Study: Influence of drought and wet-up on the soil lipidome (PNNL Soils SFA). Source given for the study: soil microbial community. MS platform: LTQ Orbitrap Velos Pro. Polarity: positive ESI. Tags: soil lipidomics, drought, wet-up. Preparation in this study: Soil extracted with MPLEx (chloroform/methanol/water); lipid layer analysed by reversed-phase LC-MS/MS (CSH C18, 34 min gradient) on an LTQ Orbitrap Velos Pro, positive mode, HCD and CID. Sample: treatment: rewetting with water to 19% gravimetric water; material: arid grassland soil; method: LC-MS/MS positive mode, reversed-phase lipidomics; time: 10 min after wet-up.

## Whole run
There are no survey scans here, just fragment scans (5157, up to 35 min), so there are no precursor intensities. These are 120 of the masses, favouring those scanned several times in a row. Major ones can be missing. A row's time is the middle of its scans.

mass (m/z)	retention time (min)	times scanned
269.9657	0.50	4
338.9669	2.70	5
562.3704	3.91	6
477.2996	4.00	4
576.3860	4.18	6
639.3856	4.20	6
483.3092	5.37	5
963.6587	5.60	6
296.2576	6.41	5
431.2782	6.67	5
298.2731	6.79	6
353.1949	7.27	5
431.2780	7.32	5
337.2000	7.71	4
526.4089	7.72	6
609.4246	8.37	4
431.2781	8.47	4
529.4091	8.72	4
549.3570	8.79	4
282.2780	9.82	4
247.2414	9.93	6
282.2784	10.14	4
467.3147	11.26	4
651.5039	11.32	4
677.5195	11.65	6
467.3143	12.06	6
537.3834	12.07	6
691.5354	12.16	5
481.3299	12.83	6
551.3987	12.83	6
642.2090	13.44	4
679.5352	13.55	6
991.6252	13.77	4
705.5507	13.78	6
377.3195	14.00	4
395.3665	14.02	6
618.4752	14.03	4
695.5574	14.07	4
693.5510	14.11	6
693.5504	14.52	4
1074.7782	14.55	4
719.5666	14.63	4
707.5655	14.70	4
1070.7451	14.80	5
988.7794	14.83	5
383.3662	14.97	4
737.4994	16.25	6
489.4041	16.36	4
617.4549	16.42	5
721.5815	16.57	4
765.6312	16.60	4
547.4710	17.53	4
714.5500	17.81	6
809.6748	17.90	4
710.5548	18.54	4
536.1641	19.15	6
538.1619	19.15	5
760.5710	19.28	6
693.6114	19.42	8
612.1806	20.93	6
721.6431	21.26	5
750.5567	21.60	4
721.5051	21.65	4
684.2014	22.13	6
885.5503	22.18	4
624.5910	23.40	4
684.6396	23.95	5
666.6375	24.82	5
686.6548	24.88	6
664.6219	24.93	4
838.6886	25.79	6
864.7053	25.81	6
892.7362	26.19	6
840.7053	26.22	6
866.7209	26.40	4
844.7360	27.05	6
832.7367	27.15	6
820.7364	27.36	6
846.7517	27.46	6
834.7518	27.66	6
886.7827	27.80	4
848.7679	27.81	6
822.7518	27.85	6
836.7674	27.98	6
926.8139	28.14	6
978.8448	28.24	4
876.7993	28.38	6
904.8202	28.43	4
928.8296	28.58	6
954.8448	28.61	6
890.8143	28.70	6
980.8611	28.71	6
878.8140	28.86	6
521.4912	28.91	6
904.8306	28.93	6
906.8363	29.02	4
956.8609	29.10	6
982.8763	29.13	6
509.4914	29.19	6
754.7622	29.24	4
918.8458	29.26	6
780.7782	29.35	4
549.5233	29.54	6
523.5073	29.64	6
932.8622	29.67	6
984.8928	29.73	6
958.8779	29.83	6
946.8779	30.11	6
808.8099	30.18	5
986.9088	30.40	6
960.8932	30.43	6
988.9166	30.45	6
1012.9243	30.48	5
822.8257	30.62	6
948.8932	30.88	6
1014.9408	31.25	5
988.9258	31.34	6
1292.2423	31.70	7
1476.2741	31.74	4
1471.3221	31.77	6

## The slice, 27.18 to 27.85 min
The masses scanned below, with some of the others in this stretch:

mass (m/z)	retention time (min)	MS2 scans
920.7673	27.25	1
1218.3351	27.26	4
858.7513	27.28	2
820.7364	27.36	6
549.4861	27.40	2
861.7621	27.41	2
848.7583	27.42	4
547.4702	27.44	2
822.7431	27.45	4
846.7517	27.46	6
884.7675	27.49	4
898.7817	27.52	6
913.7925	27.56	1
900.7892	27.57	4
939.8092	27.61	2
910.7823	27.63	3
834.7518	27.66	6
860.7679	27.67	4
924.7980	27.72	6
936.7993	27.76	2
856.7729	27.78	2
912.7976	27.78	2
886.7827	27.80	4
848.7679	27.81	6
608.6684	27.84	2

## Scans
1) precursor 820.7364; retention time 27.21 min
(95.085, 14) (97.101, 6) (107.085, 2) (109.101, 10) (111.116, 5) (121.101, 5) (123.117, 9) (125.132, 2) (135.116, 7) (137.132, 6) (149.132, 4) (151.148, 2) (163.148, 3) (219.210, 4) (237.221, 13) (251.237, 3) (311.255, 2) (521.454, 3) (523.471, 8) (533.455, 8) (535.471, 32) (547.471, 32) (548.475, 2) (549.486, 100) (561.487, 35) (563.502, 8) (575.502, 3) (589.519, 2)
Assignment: Lipid: TG 48:2 (C51H94O6, [M+NH4]+).
Annotated peaks: 95.085 C7H11+; 97.101 C7H13+; 109.101 C8H13+; 111.116 C8H15+; 121.101 C9H13+; 123.117 C9H15+; 135.116 C10H15+; 137.132 C10H17+; 237.221 C16H29O+; 523.471 C33H63O4+; 533.455 C34H61O4+; 535.471 C34H63O4+; 547.471 C35H63O4+; 549.486 C35H65O4+; 561.487 C36H65O4+; 563.502 C36H67O4+

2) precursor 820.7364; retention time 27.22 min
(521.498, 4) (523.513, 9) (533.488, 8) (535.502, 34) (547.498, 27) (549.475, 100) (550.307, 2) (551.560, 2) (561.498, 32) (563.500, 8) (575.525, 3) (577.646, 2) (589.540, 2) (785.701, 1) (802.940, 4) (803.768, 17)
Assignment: Tentative composition C51H98NO6+.

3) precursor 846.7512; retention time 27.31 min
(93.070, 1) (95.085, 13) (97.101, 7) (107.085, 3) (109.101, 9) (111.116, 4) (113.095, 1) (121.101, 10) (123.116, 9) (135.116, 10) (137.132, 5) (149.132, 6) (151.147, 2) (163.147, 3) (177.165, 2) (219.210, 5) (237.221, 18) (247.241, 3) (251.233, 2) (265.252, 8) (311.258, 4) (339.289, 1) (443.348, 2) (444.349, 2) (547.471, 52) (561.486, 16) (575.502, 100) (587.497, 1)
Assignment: Lipid: TG 50:3 (C53H96O6, [M+NH4]+). Only the total of carbons and double bonds is known.
Annotated peaks: 95.085 C7H11+; 97.101 C7H13+; 109.101 C8H13+; 121.101 C9H13+; 123.116 C9H15+; 135.116 C10H15+; 137.132 C10H17+; 149.132 C11H17+; 219.210 C16H27+; 237.221 C16H29O+; 265.252 C18H33O+; 547.471 C35H63O4+; 561.486 C36H65O4+; 575.502 C37H67O4+

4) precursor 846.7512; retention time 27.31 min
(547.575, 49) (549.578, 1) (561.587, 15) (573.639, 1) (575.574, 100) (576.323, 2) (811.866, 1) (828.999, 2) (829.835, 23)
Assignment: C53H100NO6+; most likely C53H96O6 as [M+NH4]+. No structure assigned. (p = 0.93). Class: Glycerolipids. A better scan would help confirm this.
Annotated peaks: 575.574 C39H75O2+

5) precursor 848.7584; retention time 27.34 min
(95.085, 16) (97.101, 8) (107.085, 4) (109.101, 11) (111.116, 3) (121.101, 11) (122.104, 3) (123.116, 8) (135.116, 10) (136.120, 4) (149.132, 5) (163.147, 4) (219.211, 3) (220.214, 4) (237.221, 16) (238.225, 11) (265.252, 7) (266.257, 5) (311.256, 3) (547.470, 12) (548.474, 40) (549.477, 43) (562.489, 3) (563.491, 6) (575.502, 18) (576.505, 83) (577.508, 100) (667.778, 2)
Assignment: Tentative composition C53H100NO6+. The selected precursor is its M+2 isotope peak.

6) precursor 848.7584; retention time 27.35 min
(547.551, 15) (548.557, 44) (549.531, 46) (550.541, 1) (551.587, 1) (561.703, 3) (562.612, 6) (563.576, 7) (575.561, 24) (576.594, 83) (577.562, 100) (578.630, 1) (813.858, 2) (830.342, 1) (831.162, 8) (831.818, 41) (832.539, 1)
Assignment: Tentative composition C53H100NO6+. The selected precursor is its M+2 isotope peak.

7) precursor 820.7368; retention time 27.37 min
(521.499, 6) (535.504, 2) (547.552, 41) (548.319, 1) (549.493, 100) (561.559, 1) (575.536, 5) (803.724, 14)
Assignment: Tentative composition C51H98NO6+.

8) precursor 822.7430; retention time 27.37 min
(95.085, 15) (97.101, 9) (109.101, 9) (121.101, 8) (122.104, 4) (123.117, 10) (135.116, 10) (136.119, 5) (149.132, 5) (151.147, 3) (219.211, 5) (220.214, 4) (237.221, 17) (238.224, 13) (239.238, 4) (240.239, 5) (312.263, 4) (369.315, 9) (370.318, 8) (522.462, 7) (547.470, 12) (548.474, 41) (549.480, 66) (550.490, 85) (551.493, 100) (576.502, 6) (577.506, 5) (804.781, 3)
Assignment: Tentative composition C51H98NO6+. The selected precursor is its M+2 isotope peak.

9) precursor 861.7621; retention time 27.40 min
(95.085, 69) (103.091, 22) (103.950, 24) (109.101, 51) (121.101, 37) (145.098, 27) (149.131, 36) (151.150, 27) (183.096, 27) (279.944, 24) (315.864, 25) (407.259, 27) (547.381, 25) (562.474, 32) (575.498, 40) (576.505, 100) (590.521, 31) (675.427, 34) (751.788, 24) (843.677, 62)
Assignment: Tentative composition C53H101N2O6+. Another ion of the same compound would help confirm this.

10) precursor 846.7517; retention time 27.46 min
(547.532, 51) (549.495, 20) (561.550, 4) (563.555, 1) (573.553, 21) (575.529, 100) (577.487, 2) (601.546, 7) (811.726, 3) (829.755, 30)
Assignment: Tentative composition C53H100NO6+. (p = 0.80). Class: Glycerolipids.
Annotated peaks: 575.529 C37H69NO3+•

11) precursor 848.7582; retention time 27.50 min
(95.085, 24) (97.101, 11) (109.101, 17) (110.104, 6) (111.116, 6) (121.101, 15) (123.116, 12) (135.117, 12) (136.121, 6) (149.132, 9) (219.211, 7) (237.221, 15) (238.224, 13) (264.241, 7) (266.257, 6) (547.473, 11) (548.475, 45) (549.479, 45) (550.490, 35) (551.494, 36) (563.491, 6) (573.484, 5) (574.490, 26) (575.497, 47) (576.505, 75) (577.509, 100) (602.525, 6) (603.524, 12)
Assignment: Low-mass fragments fit 149.132 C11H17+, 135.117 C10H15+, 123.116 C9H15+, 121.101 C9H13+, 111.116 C8H15+, 109.101 C8H13+, 97.101 C7H13+, 95.085 C7H11+.

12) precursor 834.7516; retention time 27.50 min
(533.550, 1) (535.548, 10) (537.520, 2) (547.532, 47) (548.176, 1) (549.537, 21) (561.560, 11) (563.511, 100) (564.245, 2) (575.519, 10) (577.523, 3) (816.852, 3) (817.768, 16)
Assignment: The ion is C52H100NO6+.

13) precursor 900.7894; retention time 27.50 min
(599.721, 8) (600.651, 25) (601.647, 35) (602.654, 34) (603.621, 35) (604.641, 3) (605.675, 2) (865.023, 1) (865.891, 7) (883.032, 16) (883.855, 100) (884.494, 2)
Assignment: The ion is C57H104NO6+. The selected precursor is its M+2 isotope peak.

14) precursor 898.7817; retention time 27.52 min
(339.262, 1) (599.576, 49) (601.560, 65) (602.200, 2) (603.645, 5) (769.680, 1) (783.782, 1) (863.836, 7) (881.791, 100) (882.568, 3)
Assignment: The ion is C57H104NO6+. (p = 0.98). Class: Glycerolipids. A better scan would help confirm this.
Annotated peaks: 599.576 C41H75O2+; 603.645 C42H83O+

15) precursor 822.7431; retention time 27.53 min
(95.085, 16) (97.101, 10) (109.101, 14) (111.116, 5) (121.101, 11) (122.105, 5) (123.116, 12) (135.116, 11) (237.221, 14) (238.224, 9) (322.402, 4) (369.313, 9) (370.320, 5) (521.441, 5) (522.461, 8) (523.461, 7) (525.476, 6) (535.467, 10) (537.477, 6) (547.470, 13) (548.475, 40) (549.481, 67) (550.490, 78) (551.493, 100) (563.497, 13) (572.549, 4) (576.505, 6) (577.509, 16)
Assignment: Tentative composition C51H98NO6+. The selected precursor is its M+2 isotope peak.

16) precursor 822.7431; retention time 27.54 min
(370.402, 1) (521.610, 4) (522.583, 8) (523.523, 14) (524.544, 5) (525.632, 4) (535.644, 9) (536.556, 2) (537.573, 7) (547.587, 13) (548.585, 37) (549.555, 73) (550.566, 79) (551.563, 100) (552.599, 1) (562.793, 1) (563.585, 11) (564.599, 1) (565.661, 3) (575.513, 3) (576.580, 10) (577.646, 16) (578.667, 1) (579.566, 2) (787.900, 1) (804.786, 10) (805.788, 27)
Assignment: The ion is C51H98NO6+. The selected precursor is its M+2 isotope peak.

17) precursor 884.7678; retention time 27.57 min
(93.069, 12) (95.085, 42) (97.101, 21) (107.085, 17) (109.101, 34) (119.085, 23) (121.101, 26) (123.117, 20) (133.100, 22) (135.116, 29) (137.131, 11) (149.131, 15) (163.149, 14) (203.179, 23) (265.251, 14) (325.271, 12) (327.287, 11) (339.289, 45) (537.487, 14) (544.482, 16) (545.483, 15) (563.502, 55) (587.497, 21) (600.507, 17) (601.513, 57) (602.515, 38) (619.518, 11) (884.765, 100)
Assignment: The ion is C56H102NO6+. (p = 0.99).
Annotated peaks: 93.069 C7H9+; 95.085 C7H11+; 97.101 C7H13+; 107.085 C8H11+; 109.101 C8H13+; 119.085 C9H11+; 121.101 C9H13+; 123.117 C9H15+; 133.100 C10H13+; 135.116 C10H15+; 137.131 C10H17+; 149.131 C11H17+; 203.179 C15H23+; 265.251 C18H33O+; 327.287 C20H39O3+; 339.289 C21H39O3+; 537.487 C34H65O4+; 544.482 C36H64O3+•; 563.502 C36H67O4+; 600.507 C39H68O4+•; 602.515 C38H68NO4+; 619.518 C38H69NO5+•; 884.765 C56H102NO6+ (precursor)

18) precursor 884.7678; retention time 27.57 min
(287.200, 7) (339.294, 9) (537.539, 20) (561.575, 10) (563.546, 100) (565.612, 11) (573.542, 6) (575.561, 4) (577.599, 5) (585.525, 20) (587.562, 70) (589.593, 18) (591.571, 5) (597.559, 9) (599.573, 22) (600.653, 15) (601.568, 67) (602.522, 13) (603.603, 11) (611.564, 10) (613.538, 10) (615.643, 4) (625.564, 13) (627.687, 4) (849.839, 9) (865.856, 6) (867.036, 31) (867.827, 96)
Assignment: The ion is C56H102NO6+.

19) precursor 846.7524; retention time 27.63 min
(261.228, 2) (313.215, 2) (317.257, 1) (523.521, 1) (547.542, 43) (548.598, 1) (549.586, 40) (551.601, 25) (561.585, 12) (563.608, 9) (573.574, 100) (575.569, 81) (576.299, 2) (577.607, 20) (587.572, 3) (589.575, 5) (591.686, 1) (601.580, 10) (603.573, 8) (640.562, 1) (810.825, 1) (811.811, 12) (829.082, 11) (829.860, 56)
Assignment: Tentative composition C53H100NO6+. A better scan would help confirm this.

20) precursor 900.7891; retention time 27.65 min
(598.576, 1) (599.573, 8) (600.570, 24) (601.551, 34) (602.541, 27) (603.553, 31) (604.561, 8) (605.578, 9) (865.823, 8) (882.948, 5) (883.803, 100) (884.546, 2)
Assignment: Tentative composition C57H104NO6+. The selected precursor is its M+2 isotope peak.

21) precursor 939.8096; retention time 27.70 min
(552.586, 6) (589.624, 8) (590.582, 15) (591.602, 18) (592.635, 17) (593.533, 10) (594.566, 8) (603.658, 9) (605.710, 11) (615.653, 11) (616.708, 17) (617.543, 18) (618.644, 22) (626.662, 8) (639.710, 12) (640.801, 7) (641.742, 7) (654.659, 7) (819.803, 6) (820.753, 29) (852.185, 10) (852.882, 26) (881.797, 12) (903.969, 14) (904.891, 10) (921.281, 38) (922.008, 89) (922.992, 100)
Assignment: The ion is C59H107N2O6+. Another ion of the same compound would help confirm this.

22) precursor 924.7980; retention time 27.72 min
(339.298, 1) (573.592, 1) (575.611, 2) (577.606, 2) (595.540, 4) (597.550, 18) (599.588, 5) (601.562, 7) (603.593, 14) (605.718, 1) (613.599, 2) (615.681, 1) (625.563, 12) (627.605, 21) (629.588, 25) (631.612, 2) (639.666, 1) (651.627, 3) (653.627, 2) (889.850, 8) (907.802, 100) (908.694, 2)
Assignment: Tentative composition C59H106NO6+.

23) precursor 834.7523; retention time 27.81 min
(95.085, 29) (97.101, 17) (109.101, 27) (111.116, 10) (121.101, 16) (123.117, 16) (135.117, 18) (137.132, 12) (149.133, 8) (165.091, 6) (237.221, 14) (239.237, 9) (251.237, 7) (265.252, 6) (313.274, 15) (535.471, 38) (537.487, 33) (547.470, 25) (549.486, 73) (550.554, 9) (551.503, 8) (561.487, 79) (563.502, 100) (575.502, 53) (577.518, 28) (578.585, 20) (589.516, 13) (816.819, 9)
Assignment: Level 3: TG 49:2 | C52H96O6 | [M+NH4]+.
Annotated peaks: 95.085 C7H11+; 97.101 C7H13+; 109.101 C8H13+; 111.116 C8H15+; 121.101 C9H13+; 123.117 C9H15+; 135.117 C10H15+; 137.132 C10H17+; 149.133 C11H17+; 165.091 C10H13O2+; 237.221 C16H29O+; 239.237 C16H31O+; 251.237 C17H31O+; 265.252 C18H33O+; 313.274 C19H37O3+; 535.471 C34H63O4+; 537.487 C34H65O4+; 547.470 C35H63O4+; 549.486 C35H65O4+; 550.554 C36H72NO2+; 551.503 C35H67O4+; 561.487 C36H65O4+; 563.502 C36H67O4+; 575.502 C37H67O4+; 577.518 C37H69O4+; 578.585 C38H76NO2+; 589.516 C38H69O4+

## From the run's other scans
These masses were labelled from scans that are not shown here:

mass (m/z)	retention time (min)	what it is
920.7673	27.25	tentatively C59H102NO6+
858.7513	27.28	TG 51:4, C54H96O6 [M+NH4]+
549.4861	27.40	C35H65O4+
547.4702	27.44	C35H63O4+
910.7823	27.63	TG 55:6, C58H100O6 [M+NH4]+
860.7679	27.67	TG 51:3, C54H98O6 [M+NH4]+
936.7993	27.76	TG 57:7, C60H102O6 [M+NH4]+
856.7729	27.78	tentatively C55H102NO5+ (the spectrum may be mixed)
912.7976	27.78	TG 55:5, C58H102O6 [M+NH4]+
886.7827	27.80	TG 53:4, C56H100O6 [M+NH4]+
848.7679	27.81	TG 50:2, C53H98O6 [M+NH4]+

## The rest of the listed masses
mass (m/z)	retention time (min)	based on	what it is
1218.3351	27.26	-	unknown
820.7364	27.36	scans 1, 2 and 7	TG 48:2, C51H94O6 [M+NH4]+
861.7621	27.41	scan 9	tentatively C53H101N2O6+
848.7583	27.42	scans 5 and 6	perhaps an isotope peak of C53H100NO6+
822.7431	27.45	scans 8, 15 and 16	perhaps an isotope peak of C51H98NO6+
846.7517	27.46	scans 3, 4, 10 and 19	TG 50:3, C53H96O6 [M+NH4]+
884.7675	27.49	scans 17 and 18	C56H102NO6+
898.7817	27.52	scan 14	probably C57H104NO6+
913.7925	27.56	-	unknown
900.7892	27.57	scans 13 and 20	perhaps an isotope peak of C57H104NO6+
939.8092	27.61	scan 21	probably C59H107N2O6+
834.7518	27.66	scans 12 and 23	TG 49:2, C52H96O6 [M+NH4]+
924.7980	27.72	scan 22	tentatively C59H106NO6+
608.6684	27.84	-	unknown